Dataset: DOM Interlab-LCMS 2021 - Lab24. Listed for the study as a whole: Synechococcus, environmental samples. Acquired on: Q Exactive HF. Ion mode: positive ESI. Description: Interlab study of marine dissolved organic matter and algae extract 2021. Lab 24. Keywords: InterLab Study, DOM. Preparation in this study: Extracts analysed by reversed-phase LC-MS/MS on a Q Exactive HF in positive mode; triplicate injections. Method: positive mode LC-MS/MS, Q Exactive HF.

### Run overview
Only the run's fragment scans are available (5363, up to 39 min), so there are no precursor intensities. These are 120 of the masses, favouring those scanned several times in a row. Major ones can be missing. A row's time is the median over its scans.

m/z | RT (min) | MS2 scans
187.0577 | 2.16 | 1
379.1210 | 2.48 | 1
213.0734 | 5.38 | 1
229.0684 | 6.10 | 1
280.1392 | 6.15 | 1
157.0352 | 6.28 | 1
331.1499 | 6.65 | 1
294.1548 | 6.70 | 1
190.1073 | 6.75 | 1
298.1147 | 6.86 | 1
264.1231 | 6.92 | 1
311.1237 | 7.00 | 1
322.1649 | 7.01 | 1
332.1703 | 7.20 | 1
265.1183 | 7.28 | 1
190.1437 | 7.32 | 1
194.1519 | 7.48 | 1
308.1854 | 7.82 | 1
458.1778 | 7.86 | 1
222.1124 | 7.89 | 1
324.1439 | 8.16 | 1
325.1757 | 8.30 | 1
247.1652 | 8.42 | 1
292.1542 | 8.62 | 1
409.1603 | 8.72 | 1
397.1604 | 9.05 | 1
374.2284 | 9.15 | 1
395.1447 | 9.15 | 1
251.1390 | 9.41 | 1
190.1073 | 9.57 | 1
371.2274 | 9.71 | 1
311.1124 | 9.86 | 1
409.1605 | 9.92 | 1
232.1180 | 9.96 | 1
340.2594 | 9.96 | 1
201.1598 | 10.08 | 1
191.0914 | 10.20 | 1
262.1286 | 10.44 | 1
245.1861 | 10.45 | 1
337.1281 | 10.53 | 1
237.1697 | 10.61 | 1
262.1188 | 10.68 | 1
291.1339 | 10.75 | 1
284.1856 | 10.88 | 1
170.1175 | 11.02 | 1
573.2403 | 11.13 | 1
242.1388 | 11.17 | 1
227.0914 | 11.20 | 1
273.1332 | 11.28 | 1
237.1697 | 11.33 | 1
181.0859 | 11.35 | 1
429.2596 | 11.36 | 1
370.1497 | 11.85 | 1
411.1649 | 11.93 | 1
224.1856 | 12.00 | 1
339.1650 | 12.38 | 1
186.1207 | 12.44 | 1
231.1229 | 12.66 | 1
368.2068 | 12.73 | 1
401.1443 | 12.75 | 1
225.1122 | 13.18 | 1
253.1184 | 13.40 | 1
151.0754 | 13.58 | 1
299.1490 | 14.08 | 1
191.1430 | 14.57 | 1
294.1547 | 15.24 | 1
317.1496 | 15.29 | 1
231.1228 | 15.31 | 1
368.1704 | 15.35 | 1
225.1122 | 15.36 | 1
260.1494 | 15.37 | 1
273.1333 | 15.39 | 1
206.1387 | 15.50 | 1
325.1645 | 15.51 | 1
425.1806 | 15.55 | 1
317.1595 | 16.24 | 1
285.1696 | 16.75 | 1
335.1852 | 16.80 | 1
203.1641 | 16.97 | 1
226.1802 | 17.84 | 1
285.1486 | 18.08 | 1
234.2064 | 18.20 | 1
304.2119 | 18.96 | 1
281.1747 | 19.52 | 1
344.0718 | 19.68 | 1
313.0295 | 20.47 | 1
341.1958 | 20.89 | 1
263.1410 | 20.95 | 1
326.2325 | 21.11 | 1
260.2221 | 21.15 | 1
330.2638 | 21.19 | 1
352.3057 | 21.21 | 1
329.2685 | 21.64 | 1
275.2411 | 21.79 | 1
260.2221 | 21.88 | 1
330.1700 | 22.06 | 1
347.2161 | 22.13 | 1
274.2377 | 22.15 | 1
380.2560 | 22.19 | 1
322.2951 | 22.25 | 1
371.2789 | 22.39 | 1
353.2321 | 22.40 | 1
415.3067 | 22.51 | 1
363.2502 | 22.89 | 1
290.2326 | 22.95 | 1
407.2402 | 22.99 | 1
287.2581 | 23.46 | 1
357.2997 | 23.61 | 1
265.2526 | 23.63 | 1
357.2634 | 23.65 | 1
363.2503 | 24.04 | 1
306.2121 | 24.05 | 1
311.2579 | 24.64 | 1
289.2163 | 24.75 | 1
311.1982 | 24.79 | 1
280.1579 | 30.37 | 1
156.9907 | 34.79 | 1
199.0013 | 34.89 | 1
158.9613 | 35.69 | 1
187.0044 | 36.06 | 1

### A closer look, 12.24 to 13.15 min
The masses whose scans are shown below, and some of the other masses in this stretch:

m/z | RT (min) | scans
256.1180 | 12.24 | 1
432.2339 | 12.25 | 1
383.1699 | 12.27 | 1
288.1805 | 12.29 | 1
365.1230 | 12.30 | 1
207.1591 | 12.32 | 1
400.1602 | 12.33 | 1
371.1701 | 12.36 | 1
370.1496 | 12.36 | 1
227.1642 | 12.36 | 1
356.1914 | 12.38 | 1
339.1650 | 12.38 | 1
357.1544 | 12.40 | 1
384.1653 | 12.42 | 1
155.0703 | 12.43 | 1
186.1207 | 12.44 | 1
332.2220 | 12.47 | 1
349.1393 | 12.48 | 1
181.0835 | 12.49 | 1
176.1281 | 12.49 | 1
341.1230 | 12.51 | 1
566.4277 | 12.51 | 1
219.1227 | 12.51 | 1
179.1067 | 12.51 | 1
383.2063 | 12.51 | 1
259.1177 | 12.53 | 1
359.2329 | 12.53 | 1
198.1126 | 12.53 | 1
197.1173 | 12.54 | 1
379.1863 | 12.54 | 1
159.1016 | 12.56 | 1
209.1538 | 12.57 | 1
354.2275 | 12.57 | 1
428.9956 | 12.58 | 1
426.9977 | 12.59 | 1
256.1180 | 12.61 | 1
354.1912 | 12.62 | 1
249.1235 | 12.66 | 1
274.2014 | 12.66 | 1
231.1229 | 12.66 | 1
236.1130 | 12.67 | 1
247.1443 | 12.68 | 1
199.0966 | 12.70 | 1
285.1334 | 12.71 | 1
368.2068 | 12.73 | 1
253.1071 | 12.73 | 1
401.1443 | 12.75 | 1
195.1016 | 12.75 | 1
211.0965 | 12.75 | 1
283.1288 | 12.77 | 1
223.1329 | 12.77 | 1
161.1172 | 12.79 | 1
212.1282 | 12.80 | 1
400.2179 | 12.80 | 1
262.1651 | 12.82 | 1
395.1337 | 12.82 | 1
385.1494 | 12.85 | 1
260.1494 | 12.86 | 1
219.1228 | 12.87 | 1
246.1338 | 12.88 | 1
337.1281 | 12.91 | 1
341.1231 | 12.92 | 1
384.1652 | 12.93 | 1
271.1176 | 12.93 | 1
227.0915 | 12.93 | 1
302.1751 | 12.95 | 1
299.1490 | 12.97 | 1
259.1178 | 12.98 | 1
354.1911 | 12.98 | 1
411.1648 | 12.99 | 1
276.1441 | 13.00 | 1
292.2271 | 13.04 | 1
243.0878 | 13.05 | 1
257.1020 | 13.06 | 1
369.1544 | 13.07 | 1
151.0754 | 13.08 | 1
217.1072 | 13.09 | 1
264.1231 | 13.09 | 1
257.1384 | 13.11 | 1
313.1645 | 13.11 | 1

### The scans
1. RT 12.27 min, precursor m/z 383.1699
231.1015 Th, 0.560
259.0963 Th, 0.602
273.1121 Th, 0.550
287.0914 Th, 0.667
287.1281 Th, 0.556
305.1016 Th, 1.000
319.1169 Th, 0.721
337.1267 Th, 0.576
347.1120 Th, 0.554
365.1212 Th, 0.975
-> Ion C19H27O8+, likely [M+H]+ of C19H26O8; structure open. Estimated probability 0.92.
Assigned peaks: 305.1016 C16H17O6+; 287.1281 C17H19O4+; 287.0914 C16H15O5+; 273.1121 C16H17O4+; 231.1015 C14H15O3+ (C5H12O5 lost)

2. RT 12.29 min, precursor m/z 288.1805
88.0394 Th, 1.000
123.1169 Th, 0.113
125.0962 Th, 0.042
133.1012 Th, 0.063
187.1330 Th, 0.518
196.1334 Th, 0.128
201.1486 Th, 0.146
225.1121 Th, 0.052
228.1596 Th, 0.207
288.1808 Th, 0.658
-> Ion C14H26NO5+, likely [M+H]+ of C14H25NO5; structure open. Estimated probability 0.86. Class: Carboxylic acids and derivatives.
Assigned peaks: 288.1808 C14H26NO5+ (precursor); 228.1596 C12H22NO3+ (C2H4O2 lost); 225.1121 C12H17O4+; 201.1486 C11H21O3+ (C3H5NO2 lost); 196.1334 C11H18NO2+ (C3H8O3 lost); 187.1330 C10H19O3+ (C4H7NO2 lost); 133.1012 C10H13+; 125.0962 C8H13O+ (C6H13NO4 lost); 123.1169 C9H15+ (C5H11NO5 lost); 88.0394 C3H6NO2+

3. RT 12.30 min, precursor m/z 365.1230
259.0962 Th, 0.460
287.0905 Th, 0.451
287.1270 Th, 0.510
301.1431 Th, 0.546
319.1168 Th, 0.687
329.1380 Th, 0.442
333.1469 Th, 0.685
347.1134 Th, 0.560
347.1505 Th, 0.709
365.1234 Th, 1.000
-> Ion formula C18H21O8+; adduct and structure open. Estimated probability 0.99.
Assigned peaks: 365.1234 C18H21O8+ (precursor); 347.1134 C18H19O7+ (H2O lost); 259.0962 C15H15O4+ (C3H6O4 lost)

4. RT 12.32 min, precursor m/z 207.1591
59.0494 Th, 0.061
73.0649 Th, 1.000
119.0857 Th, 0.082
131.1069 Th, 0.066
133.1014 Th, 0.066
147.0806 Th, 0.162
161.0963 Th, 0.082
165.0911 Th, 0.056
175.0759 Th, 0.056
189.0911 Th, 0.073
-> Ion C10H23O4+, likely [M+H]+ of C10H22O4; structure open. Estimated probability 0.94. Class: Organooxygen compounds.
Possible structures for C10H22O4 [M+H]+ (probability): 0.23 COCC(C)OCC(C)OCC(C)O; 0.03 2-[2-(2-methoxypropoxy)propoxy]propan-1-ol, COC(C)COC(C)COC(C)CO; 0.74 something else
Assigned peaks: 131.1069 C7H15O2+ (C3H8O2 lost); 119.0857 C9H11+; 73.0649 C4H9O+ (C6H14O3 lost); 59.0494 C3H7O+ (C7H16O3 lost)

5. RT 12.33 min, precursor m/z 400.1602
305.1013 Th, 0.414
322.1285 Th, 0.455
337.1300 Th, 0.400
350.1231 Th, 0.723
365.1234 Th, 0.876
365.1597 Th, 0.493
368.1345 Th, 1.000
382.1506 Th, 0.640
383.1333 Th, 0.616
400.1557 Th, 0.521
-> Ion formula C18H26NO9+; adduct and structure open. Estimated probability 1.00.
Assigned peaks: 383.1333 C18H23O9+ (NH3 lost); 382.1506 C18H24NO8+ (H2O lost); 368.1345 C17H22NO8+ (CH4O lost); 365.1234 C18H21O8+ (H2O + NH3 lost); 350.1231 C17H20NO7+; 322.1285 C16H20NO6+ (C2H6O3 lost); 305.1013 C16H17O6+

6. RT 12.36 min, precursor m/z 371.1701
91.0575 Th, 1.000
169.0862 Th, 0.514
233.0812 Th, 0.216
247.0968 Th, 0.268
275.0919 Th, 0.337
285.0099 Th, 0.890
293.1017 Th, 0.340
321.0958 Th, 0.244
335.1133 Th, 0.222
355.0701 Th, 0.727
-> Likely siloxane background ion. Estimated probability 0.95.

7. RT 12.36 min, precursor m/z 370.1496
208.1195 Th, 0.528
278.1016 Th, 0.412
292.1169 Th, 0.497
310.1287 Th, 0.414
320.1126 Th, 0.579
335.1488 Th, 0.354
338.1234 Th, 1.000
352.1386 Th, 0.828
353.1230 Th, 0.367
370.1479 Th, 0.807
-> Ion formula C17H24NO8+; adduct and structure open. Estimated probability 0.99.
Assigned peaks: 370.1479 C17H24NO8+ (precursor); 353.1230 C17H21O8+ (NH3 lost); 352.1386 C17H22NO7+ (H2O lost); 338.1234 C16H20NO7+ (CH4O lost); 320.1126 C16H18NO6+; 310.1287 C15H20NO6+ (C2H4O2 lost); 278.1016 C14H16NO5+ (C3H8O3 lost)

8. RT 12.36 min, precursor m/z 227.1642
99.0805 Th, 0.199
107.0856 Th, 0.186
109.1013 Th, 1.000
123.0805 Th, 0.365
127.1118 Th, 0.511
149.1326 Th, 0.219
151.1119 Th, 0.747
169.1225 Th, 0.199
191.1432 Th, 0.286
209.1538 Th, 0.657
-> Ion C13H23O3+, likely [M+H]+ of C13H22O3; structure open. Estimated probability 0.88.
Possible structures for C13H22O3 [M+H]+ (probability): 0.15 6,6-dimethyl-2,5,10-undecanetrione, CC(=O)CCCC(C)(C)C(=O)CCC(C)=O; 0.85 something else
Assigned peaks: 209.1538 C13H21O2+ (H2O lost); 191.1432 C13H19O+ (2 H2O lost); 169.1225 C10H17O2+ (C3H6O lost); 151.1119 C10H15O+ (C3H8O2 lost); 149.1326 C11H17+ (C2H6O3 lost); 127.1118 C8H15O+ (C5H8O2 lost); 123.0805 C8H11O+ (C5H12O2 lost); 109.1013 C8H13+ (C5H10O3 lost); 107.0856 C8H11+ (C5H12O3 lost); 99.0805 C6H11O+ (C7H12O2 lost)

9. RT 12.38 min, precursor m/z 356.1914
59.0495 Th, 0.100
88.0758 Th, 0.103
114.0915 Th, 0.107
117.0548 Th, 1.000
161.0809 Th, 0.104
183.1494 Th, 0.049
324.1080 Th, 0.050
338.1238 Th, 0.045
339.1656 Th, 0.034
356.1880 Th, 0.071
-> Tentatively COC(=O)COCCOCCOCCOCCOCC(=O)OC or a related isomer (C14H26O9, [M+NH4]+). Estimated probability 0.50.
Possible structures for C14H26O9 [M+NH4]+ (probability): 0.07 COC(=O)COCCOCCOCCOCCOCC(=O)OC; 0.05 O=C(O)CCOCCOCCOCCOCCOCCC(=O)O; 0.88 something else
Assigned peaks: 356.1880 C14H30NO9+ (precursor); 161.0809 C7H13O4+ (C7H17NO5 lost); 117.0548 C5H9O3+; 59.0495 C3H7O+

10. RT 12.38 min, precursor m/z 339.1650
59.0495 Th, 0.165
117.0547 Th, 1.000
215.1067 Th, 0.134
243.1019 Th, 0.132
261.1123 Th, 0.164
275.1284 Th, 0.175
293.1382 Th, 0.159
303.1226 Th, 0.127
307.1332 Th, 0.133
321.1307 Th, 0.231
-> Comes out with scan 9, and together they fit one molecule, C14H26O9, as [M+NH4]+ there and [M+H]+ here. So this ion is probably C14H27O9+.

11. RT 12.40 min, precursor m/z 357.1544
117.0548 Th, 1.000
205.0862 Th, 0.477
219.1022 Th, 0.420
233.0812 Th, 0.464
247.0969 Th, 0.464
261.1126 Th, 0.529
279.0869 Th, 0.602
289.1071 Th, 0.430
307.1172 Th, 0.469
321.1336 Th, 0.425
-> Ion C17H25O8+, likely [M+H]+ of C17H24O8; structure open. Estimated probability 0.85.
Assigned peaks: 321.1336 C17H21O6+ (2 H2O lost); 307.1172 C16H19O6+; 289.1071 C16H17O5+; 279.0869 C14H15O6+; 261.1126 C15H17O4+; 247.0969 C14H15O4+; 219.1022 C13H15O3+ (C4H10O5 lost); 205.0862 C12H13O3+ (C5H12O5 lost); 117.0548 C5H9O3+

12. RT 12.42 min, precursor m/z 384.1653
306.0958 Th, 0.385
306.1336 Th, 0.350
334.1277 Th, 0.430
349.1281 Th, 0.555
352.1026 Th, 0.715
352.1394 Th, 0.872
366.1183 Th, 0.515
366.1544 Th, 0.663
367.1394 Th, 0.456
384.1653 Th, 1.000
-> Ion formula C18H26NO8+; adduct and structure open. Estimated probability 0.93.
Assigned peaks: 384.1653 C18H26NO8+ (precursor); 367.1394 C18H23O8+ (NH3 lost); 366.1544 C18H24NO7+ (H2O lost); 352.1394 C17H22NO7+ (CH4O lost); 349.1281 C18H21O7+ (H2O + NH3 lost); 306.1336 C16H20NO5+ (C2H6O3 lost)

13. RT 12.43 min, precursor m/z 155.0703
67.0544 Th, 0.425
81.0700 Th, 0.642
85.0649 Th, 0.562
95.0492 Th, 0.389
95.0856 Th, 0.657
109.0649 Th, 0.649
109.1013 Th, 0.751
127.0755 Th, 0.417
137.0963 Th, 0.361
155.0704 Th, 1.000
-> Ion C8H11O3+, likely [M+H]+ of C8H10O3; structure open. Estimated probability 0.76.
Assigned peaks: 155.0704 C8H11O3+ (precursor); 127.0755 C7H11O2+ (CO lost); 109.0649 C7H9O+ (CH2O2 lost); 95.0492 C6H7O+ (C2H4O2 lost); 85.0649 C5H9O+ (C3H2O2 lost); 81.0700 C6H9+ (C2H2O3 lost); 67.0544 C5H7+ (C3H4O3 lost)

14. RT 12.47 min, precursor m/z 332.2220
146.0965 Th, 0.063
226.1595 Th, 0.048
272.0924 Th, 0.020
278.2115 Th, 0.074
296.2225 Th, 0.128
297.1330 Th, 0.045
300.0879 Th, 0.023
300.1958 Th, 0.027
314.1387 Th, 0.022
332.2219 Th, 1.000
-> Best ion formula, uncertain: C20H30NO3+.

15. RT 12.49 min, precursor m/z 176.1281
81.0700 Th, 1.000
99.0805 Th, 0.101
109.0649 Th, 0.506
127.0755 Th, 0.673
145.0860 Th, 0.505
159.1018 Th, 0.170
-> Ion C8H18NO3+, likely [M+NH4]+ of C8H14O3; structure open. Estimated probability 0.92.
Assigned peaks: 159.1018 C8H15O3+ (NH3 lost); 145.0860 C7H13O3+ (CH5N lost); 127.0755 C7H11O2+; 109.0649 C7H9O+; 99.0805 C6H11O+ (C2H7NO2 lost); 81.0700 C6H9+

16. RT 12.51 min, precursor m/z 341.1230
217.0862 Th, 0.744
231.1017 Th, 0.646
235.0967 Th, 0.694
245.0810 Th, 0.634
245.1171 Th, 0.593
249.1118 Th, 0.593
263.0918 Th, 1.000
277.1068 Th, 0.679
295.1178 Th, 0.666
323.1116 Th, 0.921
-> Ion C16H21O8+, likely [M+H]+ of C16H20O8; structure open. Estimated probability 0.86.
Assigned peaks: 295.1178 C15H19O6+ (CH2O2 lost); 277.1068 C15H17O5+ (CH2O2 + H2O lost); 263.0918 C14H15O5+ (C2H6O3 lost); 249.1118 C14H17O4+ (C2H4O4 lost); 245.1171 C15H17O3+ (CH4O5 lost); 245.0810 C14H13O4+; 235.0967 C13H15O4+ (C3H6O4 lost); 231.1017 C14H15O3+ (C2H6O5 lost); 217.0862 C13H13O3+ (C3H8O5 lost)

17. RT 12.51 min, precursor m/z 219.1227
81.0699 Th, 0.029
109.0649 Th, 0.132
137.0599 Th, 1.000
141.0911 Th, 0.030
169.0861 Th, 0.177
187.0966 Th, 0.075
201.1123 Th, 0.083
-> Ion C10H19O5+, likely [M+H]+ of C10H18O5; structure open. Estimated probability 0.99.
Assigned peaks: 201.1123 C10H17O4+ (H2O lost); 187.0966 C9H15O4+ (CH4O lost); 169.0861 C9H13O3+; 137.0599 C8H9O2+; 109.0649 C7H9O+

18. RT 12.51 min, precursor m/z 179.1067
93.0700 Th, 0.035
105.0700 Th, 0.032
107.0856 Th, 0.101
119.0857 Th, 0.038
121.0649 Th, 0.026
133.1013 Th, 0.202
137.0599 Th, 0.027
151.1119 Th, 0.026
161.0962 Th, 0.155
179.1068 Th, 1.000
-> Ion formula C11H15O2+; adduct and structure open. Estimated probability 1.00.
Assigned peaks: 179.1068 C11H15O2+ (precursor); 161.0962 C11H13O+ (H2O lost); 151.1119 C10H15O+ (CO lost); 137.0599 C8H9O2+ (C3H6 lost); 133.1013 C10H13+ (CH2O2 lost); 121.0649 C8H9O+ (C3H6O lost); 119.0857 C9H11+ (C2H4O2 lost); 107.0856 C8H11+ (C3H4O2 lost); 105.0700 C8H9+ (C3H6O2 lost); 93.0700 C7H9+ (C4H6O2 lost)

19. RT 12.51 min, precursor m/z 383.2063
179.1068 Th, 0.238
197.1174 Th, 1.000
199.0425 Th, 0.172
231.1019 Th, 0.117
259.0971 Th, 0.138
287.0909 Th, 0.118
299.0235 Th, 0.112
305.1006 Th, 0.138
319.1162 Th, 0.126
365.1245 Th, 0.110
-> Best ion formula, uncertain: C20H31O7+. This spectrum alone may not be enough to confirm it. Estimated probability 0.63.
Assigned peaks: 197.1174 C11H17O3+ (C9H14O4 lost); 179.1068 C11H15O2+

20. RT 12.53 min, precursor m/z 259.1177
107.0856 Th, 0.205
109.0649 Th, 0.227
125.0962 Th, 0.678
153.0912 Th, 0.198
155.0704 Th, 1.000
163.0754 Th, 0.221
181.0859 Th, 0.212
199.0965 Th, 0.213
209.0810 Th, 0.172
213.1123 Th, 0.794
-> Ion C12H19O6+, likely [M+H]+ of C12H18O6; structure open. Estimated probability 0.86.
Assigned peaks: 213.1123 C11H17O4+ (CH2O2 lost); 209.0810 C11H13O4+; 199.0965 C10H15O4+ (C2H4O2 lost); 181.0859 C10H13O3+ (C2H6O3 lost); 163.0754 C10H11O2+; 155.0704 C8H11O3+ (C4H8O3 lost); 153.0912 C9H13O2+ (C3H6O4 lost); 125.0962 C8H13O+ (C4H6O5 lost); 109.0649 C7H9O+ (C5H10O5 lost); 107.0856 C8H11+ (C4H8O6 lost)

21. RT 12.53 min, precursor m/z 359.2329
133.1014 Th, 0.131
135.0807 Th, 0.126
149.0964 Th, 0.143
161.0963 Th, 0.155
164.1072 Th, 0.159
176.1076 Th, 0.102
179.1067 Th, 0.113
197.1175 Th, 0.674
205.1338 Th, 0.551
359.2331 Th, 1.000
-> Ion C21H31N2O3+, likely [M+H]+ of C21H30N2O3; structure open. Estimated probability 0.79.
Assigned peaks: 359.2331 C21H31N2O3+ (precursor); 205.1338 C12H17N2O+ (C9H14O2 lost); 197.1175 C11H17O3+ (C10H14N2 lost); 179.1067 C11H15O2+ (C10H16N2O lost); 176.1076 C11H14NO+ (C10H17NO2 lost); 164.1072 C10H14NO+ (C11H17NO2 lost); 161.0963 C11H13O+ (C10H18N2O2 lost); 149.0964 C10H13O+; 135.0807 C9H11O+; 133.1014 C10H13+

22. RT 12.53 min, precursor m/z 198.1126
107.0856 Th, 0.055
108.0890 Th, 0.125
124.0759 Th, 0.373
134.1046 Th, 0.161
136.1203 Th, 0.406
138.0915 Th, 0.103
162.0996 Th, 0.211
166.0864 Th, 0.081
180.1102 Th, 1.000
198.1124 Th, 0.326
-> Neutral losses: C2H4O2 to 138.0915. Low-mass fragments fit 166.0864 C9H12NO2+, 138.0915 C8H12NO+, 124.0759 C7H10NO+, 107.0856 C8H11+.

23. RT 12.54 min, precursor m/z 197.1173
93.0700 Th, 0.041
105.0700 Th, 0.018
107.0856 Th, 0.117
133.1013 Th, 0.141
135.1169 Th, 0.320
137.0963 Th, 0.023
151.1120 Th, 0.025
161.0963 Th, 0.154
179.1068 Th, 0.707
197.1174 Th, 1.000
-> [M+H]+, C11H16O3, O=C1C=C2C(C)(C)CC(O)CC2(C)O1, Loliolide [level 2].
Assigned peaks: 197.1174 C11H17O3+ (precursor); 179.1068 C11H15O2+ (H2O lost); 161.0963 C11H13O+ (2 H2O lost); 151.1120 C10H15O+ (CH2O2 lost); 137.0963 C9H13O+ (C2H4O2 lost); 135.1169 C10H15+ (CH2O3 lost); 133.1013 C10H13+ (CH2O2 + H2O lost); 107.0856 C8H11+ (C3H6O3 lost); 105.0700 C8H9+ (C3H8O3 lost); 93.0700 C7H9+ (C4H8O3 lost)

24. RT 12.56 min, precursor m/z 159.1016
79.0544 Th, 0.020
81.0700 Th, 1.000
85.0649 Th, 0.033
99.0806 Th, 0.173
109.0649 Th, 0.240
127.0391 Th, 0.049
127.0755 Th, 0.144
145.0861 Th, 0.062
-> Appears at about the same time as scan 15, and the two masses fit one molecule, C8H14O3, as [M+NH4]+ there and [M+H]+ here. That would make the ion C8H15O3+.
Assigned peaks: 145.0861 C7H13O3+ (CH2 lost); 127.0755 C7H11O2+ (CH4O lost); 109.0649 C7H9O+; 99.0806 C6H11O+ (C2H4O2 lost); 81.0700 C6H9+ (C2H6O3 lost)

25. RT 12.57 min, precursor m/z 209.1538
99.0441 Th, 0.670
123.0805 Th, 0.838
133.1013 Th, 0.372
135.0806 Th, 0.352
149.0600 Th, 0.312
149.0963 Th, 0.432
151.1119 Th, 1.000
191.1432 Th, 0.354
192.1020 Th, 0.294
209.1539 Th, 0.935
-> Ion formula C13H21O2+; adduct and structure open. Estimated probability 1.00.
Assigned peaks: 209.1539 C13H21O2+ (precursor); 191.1432 C13H19O+ (H2O lost); 151.1119 C10H15O+ (C3H6O lost); 149.0963 C10H13O+ (C3H8O lost); 135.0806 C9H11O+ (C4H10O lost); 133.1013 C10H13+ (C3H8O2 lost); 123.0805 C8H11O+ (C5H10O lost); 99.0441 C5H7O2+ (C8H14 lost)

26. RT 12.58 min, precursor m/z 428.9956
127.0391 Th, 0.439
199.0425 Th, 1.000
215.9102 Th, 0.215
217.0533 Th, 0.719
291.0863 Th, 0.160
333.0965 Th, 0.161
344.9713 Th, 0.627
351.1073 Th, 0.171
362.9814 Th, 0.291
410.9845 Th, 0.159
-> Neutral losses: H2O to 410.9845. Low-mass fragments fit 127.0391 C6H7O3+.

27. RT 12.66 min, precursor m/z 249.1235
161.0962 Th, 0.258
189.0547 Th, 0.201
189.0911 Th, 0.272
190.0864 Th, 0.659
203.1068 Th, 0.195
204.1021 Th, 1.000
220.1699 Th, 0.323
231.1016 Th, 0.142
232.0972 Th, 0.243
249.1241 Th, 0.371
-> Best ion formula, uncertain: C13H17N2O3+. This spectrum alone may not be enough to confirm it. Estimated probability 0.65.
Assigned peaks: 249.1241 C13H17N2O3+ (precursor); 232.0972 C13H14NO3+ (NH3 lost); 204.1021 C12H14NO2+ (CH3NO lost); 190.0864 C11H12NO2+ (C2H5NO lost); 189.0911 C12H13O2+ (CH4N2O lost); 189.0547 C11H9O3+ (C2H8N2 lost); 161.0962 C11H13O+ (C2H4N2O2 lost)

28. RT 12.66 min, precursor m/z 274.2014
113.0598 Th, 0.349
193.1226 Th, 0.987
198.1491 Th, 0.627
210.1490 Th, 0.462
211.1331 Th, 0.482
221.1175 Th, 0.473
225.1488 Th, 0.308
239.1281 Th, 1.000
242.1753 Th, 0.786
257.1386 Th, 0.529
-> Ion C14H28NO4+, likely [M+H]+ of C14H27NO4; structure open. Estimated probability 0.84.
Assigned peaks: 242.1753 C13H24NO3+ (CH4O lost); 225.1488 C13H21O3+; 211.1331 C12H19O3+; 210.1490 C12H20NO2+; 198.1491 C11H20NO2+ (C3H8O2 lost); 193.1226 C12H17O2+; 113.0598 C6H9O2+ (C8H19NO2 lost)

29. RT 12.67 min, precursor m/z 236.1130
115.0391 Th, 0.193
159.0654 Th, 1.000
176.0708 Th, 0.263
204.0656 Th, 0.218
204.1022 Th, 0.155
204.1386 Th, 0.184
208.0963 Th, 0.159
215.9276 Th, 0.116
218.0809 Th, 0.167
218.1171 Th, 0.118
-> Best ion formula, uncertain: C9H18NO6+.

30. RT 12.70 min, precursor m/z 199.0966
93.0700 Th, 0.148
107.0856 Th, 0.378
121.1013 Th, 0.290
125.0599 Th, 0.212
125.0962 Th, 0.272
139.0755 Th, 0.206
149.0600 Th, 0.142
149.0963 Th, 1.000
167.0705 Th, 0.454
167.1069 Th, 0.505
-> Ion formula C10H15O4+; adduct and structure open. Estimated probability 1.00.
Assigned peaks: 167.0705 C9H11O3+ (CH4O lost); 149.0600 C9H9O2+; 139.0755 C8H11O2+ (C2H4O2 lost); 125.0962 C8H13O+ (C2H2O3 lost); 125.0599 C7H9O2+ (C3H6O2 lost); 121.1013 C9H13+ (CH2O4 lost); 107.0856 C8H11+ (C2H4O4 lost); 93.0700 C7H9+ (C3H6O4 lost)

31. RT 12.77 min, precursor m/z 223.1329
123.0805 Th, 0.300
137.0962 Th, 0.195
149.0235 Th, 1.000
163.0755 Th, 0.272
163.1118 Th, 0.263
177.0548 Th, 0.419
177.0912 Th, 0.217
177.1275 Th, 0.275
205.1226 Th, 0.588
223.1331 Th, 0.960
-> Ion C13H19O3+, likely [M+H]+ of C13H18O3; structure open. Estimated probability 0.76.
Assigned peaks: 223.1331 C13H19O3+ (precursor); 205.1226 C13H17O2+ (H2O lost); 177.1275 C12H17O+ (CH2O2 lost); 177.0912 C11H13O2+ (C2H6O lost); 163.1118 C11H15O+ (C2H4O2 lost); 163.0755 C10H11O2+ (C3H8O lost); 137.0962 C9H13O+ (C4H6O2 lost); 123.0805 C8H11O+ (C5H8O2 lost)

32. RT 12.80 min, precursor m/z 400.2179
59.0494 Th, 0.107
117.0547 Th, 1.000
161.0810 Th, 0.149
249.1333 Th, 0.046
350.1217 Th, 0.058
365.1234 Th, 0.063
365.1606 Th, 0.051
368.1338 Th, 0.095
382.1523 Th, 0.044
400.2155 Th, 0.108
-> Tentatively COC(=O)COCCOCCOCCOCCOCCOCC(=O)OC or a related isomer (C16H30O10, [M+NH4]+). Estimated probability 0.50. Class: Carboxylic acids and derivatives. This scan alone may not settle the call.
Possible structures for C16H30O10 [M+NH4]+ (probability): 0.06 COC(=O)COCCOCCOCCOCCOCCOCC(=O)OC; 0.06 O=C(O)CCOCCOCCOCCOCCOCCOCCC(=O)O; 0.88 something else
Assigned peaks: 400.2155 C16H34NO10+ (precursor); 249.1333 C11H21O6+ (C5H13NO4 lost); 161.0810 C7H13O4+; 117.0547 C5H9O3+; 59.0494 C3H7O+

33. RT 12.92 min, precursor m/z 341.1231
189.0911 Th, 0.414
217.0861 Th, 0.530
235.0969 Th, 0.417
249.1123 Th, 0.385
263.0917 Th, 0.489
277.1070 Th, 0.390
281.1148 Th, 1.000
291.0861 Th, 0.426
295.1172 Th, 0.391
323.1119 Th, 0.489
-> Ion C16H21O8+, likely [M+H]+ of C16H20O8; structure open. Estimated probability 0.85.
Assigned peaks: 323.1119 C16H19O7+ (H2O lost); 295.1172 C15H19O6+ (CH2O2 lost); 291.0861 C15H15O6+; 277.1070 C15H17O5+ (CH2O2 + H2O lost); 263.0917 C14H15O5+ (C2H6O3 lost); 249.1123 C14H17O4+ (C2H4O4 lost); 235.0969 C13H15O4+ (C3H6O4 lost); 217.0861 C13H13O3+ (C3H8O5 lost); 189.0911 C12H13O2+ (C4H8O6 lost)

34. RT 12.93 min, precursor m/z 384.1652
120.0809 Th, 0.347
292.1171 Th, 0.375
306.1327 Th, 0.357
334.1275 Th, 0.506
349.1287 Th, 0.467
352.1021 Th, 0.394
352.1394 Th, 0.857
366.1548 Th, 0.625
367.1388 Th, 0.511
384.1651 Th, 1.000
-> Ion formula C18H26NO8+; adduct and structure open.

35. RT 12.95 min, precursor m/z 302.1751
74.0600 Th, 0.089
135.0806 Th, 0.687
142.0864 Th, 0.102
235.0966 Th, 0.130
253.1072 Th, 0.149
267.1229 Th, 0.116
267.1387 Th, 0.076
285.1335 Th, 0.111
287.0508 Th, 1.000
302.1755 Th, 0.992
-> Low-mass fragments fit 142.0864 C7H12NO2+, 135.0806 C9H11O+, 74.0600 C3H8NO+.

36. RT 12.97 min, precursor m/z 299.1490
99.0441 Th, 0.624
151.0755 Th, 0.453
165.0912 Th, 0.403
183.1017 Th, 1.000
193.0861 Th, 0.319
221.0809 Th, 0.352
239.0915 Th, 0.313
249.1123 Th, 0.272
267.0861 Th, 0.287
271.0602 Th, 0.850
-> Ion C15H23O6+, likely [M+H]+ of C15H22O6; structure open. Estimated probability 0.85.
Assigned peaks: 249.1123 C14H17O4+; 239.0915 C12H15O5+ (C3H8O lost); 221.0809 C12H13O4+; 193.0861 C11H13O3+ (C4H10O3 lost); 183.1017 C10H15O3+ (C5H8O3 lost); 165.0912 C10H13O2+ (C5H10O4 lost); 151.0755 C9H11O2+ (C6H12O4 lost); 99.0441 C5H7O2+

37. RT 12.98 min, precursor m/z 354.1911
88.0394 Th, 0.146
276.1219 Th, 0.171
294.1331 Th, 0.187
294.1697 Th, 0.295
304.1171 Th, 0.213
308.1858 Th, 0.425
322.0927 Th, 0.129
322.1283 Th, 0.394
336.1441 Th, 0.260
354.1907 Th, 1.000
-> Ion C18H28NO6+, likely [M+H]+ of C18H27NO6; structure open.

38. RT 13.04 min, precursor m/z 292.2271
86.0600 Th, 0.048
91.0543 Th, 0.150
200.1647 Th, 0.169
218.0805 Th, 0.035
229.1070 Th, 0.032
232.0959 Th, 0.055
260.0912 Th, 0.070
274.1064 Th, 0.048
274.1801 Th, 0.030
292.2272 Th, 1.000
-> Ion C18H30NO2+, likely [M]+ of C18H30NO2; structure open. Estimated probability 0.86.
Possible structures for C18H30NO2 [M]+ (probability): 0.10 C[N+](C)(CCCCCCCCC(=O)O)Cc1ccccc1 (in silico); 0.90 something else
Assigned peaks: 292.2272 C18H30NO2+ (precursor); 200.1647 C11H22NO2+ (C7H8 lost); 91.0543 C7H7+; 86.0600 C4H8NO+

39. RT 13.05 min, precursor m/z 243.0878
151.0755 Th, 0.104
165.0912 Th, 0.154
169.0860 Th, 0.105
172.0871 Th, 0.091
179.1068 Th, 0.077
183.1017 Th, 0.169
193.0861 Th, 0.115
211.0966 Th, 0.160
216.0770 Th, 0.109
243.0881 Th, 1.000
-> Ion formula C12H11N4O2+; adduct and structure open.

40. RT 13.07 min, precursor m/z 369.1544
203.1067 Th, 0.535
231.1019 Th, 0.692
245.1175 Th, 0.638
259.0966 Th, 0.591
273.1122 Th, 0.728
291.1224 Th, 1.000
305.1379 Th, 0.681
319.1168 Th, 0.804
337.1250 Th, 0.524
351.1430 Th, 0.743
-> Ion C18H25O8+, likely [M+H]+ of C18H24O8; structure open. Estimated probability 0.90.
Assigned peaks: 305.1379 C17H21O5+ (CH2O2 + H2O lost); 291.1224 C16H19O5+ (C2H6O3 lost); 273.1122 C16H17O4+; 259.0966 C15H15O4+; 245.1175 C15H17O3+ (C3H8O5 lost); 231.1019 C14H15O3+ (C4H10O5 lost); 203.1067 C13H15O2+ (C5H10O6 lost)

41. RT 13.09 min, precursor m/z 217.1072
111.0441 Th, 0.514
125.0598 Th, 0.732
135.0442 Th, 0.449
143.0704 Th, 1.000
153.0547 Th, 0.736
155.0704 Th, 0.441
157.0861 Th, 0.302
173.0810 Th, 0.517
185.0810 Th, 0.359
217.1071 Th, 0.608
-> Ion C10H17O5+, likely [M+H]+ of C10H16O5; structure open. Estimated probability 0.84.
Assigned peaks: 217.1071 C10H17O5+ (precursor); 185.0810 C9H13O4+ (CH4O lost); 173.0810 C8H13O4+ (C2H4O lost); 157.0861 C8H13O3+ (C2H4O2 lost); 155.0704 C8H11O3+ (C2H6O2 lost); 153.0547 C8H9O3+; 143.0704 C7H11O3+ (C3H6O2 lost); 135.0442 C8H7O2+; 125.0598 C7H9O2+ (C3H8O3 lost); 111.0441 C6H7O2+ (C4H10O3 lost)

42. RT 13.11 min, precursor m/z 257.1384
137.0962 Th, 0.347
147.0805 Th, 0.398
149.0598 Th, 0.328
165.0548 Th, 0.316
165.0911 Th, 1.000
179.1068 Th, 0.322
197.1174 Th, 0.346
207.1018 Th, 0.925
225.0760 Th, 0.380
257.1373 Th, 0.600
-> Ion C13H21O5+, likely [M+H]+ of C13H20O5; structure open. Estimated probability 0.86.
Assigned peaks: 257.1373 C13H21O5+ (precursor); 207.1018 C12H15O3+; 197.1174 C11H17O3+ (C2H4O2 lost); 179.1068 C11H15O2+ (C2H6O3 lost); 165.0911 C10H13O2+ (C3H8O3 lost); 147.0805 C10H11O+; 137.0962 C9H13O+ (C4H8O4 lost)

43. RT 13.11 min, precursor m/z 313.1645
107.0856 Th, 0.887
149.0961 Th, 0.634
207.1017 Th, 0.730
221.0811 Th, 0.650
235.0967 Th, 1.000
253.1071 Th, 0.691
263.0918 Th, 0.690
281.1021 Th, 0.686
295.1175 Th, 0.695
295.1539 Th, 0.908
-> Ion C16H25O6+, likely [M+H]+ of C16H24O6; structure open. Estimated probability 0.85.
Assigned peaks: 295.1539 C16H23O5+ (H2O lost); 253.1071 C13H17O5+ (C3H8O lost); 235.0967 C13H15O4+; 207.1017 C12H15O3+ (C4H10O3 lost); 149.0961 C10H13O+ (C6H12O5 lost); 107.0856 C8H11+

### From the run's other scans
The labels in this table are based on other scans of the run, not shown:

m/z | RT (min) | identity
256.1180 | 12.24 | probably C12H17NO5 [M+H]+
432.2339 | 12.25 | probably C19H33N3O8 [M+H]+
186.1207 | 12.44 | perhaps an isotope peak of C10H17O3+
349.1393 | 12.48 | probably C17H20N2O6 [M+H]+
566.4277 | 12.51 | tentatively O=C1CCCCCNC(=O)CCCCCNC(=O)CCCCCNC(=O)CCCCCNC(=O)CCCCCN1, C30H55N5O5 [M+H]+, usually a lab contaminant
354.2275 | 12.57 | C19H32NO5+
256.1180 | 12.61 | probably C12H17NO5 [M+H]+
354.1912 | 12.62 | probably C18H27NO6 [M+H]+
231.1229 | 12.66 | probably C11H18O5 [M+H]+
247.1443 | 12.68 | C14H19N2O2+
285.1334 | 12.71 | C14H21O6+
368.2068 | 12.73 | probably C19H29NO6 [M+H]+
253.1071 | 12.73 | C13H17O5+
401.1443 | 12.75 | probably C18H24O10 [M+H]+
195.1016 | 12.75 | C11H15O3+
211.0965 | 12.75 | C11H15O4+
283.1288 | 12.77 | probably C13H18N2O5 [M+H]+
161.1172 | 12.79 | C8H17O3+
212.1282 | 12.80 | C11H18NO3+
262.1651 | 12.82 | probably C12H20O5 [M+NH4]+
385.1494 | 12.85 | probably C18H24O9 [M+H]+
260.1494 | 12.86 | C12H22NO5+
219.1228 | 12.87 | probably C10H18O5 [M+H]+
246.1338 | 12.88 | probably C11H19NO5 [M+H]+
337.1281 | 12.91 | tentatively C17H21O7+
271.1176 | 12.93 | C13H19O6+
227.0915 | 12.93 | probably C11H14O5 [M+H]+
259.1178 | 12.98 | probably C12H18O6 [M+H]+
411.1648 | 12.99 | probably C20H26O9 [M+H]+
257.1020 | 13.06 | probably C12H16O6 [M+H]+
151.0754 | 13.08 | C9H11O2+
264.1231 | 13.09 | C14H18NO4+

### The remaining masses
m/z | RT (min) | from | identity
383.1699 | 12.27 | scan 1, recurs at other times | probably C19H26O8 [M+H]+ (perhaps background, or a peak's tail)
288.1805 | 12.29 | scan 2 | probably C14H25NO5 [M+H]+
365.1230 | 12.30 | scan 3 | C18H21O8+
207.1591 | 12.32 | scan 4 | probably C10H22O4 [M+H]+
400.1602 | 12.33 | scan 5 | C18H26NO9+
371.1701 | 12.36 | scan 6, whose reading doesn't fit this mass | unlabelled
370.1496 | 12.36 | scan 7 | C17H24NO8+
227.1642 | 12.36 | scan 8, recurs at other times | probably C13H22O3 [M+H]+ (perhaps background, or a peak's tail)
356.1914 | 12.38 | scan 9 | tentatively COC(=O)COCCOCCOCCOCCOCC(=O)OC or an isomer, C14H26O9 [M+NH4]+, usually a lab contaminant
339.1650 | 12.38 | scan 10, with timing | probably [M+H]+ of the molecule that gives 356.1914 (tentatively COC(=O)COCCOCCOCCOCCOCC(=O)OC or an isomer), usually a lab contaminant
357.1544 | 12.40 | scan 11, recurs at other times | probably C17H24O8 [M+H]+ (perhaps background, or a peak's tail)
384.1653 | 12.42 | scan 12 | C18H26NO8+
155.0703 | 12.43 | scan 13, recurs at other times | probably C8H10O3 [M+H]+ (perhaps background, or a peak's tail)
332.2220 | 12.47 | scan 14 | tentatively C20H30NO3+
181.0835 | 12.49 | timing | probably [M+Na]+ of the molecule that gives 159.1016 (C8H14O3)
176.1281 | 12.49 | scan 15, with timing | probably [M+NH4]+ of the molecule that gives 159.1016 (C8H14O3)
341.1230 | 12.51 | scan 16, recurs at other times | probably C16H20O8 [M+H]+ (perhaps background, or a peak's tail)
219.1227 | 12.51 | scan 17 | probably C10H18O5 [M+H]+
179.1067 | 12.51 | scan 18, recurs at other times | C11H15O2+ (perhaps background, or a peak's tail)
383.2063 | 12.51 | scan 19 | tentatively C20H31O7+
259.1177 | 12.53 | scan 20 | probably C12H18O6 [M+H]+
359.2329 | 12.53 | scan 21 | probably C21H30N2O3 [M+H]+
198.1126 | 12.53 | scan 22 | unlabelled
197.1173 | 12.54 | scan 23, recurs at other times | putatively Loliolide, C11H16O3 [M+H]+ (perhaps background, or a peak's tail)
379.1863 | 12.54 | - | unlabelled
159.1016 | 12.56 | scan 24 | probably C8H14O3 [M+H]+
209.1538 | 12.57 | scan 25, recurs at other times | C13H21O2+ (perhaps background, or a peak's tail)
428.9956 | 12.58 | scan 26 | unlabelled
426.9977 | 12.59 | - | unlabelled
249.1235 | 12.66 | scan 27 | tentatively C13H17N2O3+
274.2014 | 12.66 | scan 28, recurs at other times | probably C14H27NO4 [M+H]+ (perhaps background, or a peak's tail)
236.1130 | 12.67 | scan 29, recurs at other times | tentatively C9H18NO6+ (perhaps background, or a peak's tail)
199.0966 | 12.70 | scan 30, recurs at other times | C10H15O4+ (perhaps background, or a peak's tail)
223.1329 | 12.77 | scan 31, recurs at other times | probably C13H18O3 [M+H]+ (perhaps background, or a peak's tail)
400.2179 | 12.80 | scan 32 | tentatively COC(=O)COCCOCCOCCOCCOCCOCC(=O)OC or an isomer, C16H30O10 [M+NH4]+, usually a lab contaminant
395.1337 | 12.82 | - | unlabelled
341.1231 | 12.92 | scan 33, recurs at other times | probably C16H20O8 [M+H]+ (perhaps background, or a peak's tail)
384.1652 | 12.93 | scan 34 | probably C18H26NO8+
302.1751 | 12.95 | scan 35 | unlabelled
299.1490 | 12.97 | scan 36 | probably C15H22O6 [M+H]+
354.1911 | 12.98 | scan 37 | probably C18H27NO6 [M+H]+
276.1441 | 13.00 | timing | probably [M+NH4]+ of the molecule that gives 259.1178 (C12H18O6)
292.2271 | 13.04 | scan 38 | probably C18H30NO2 [M]+
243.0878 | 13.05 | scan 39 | probably C12H11N4O2+
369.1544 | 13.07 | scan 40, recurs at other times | probably C18H24O8 [M+H]+ (perhaps background, or a peak's tail)
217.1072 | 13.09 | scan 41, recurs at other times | probably C10H16O5 [M+H]+ (perhaps background, or a peak's tail)
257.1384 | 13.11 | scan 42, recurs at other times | probably C13H20O5 [M+H]+ (perhaps background, or a peak's tail)
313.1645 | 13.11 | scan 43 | probably C16H24O6 [M+H]+

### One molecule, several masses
- At 12.38 min, 2 masses probably come from one molecule, tentatively COC(=O)COCCOCCOCCOCCOCC(=O)OC or an isomer (C14H26O9), usually a lab contaminant: 356.1914 [M+NH4]+ and 339.1650 [M+H]+.
- At 12.56 min, 3 masses probably come from one molecule, C8H14O3: 159.1016 [M+H]+, 181.0835 [M+Na]+ and 176.1281 [M+NH4]+.
- At 12.98 min, 2 masses probably come from one molecule, C12H18O6: 259.1178 [M+H]+ and 276.1441 [M+NH4]+.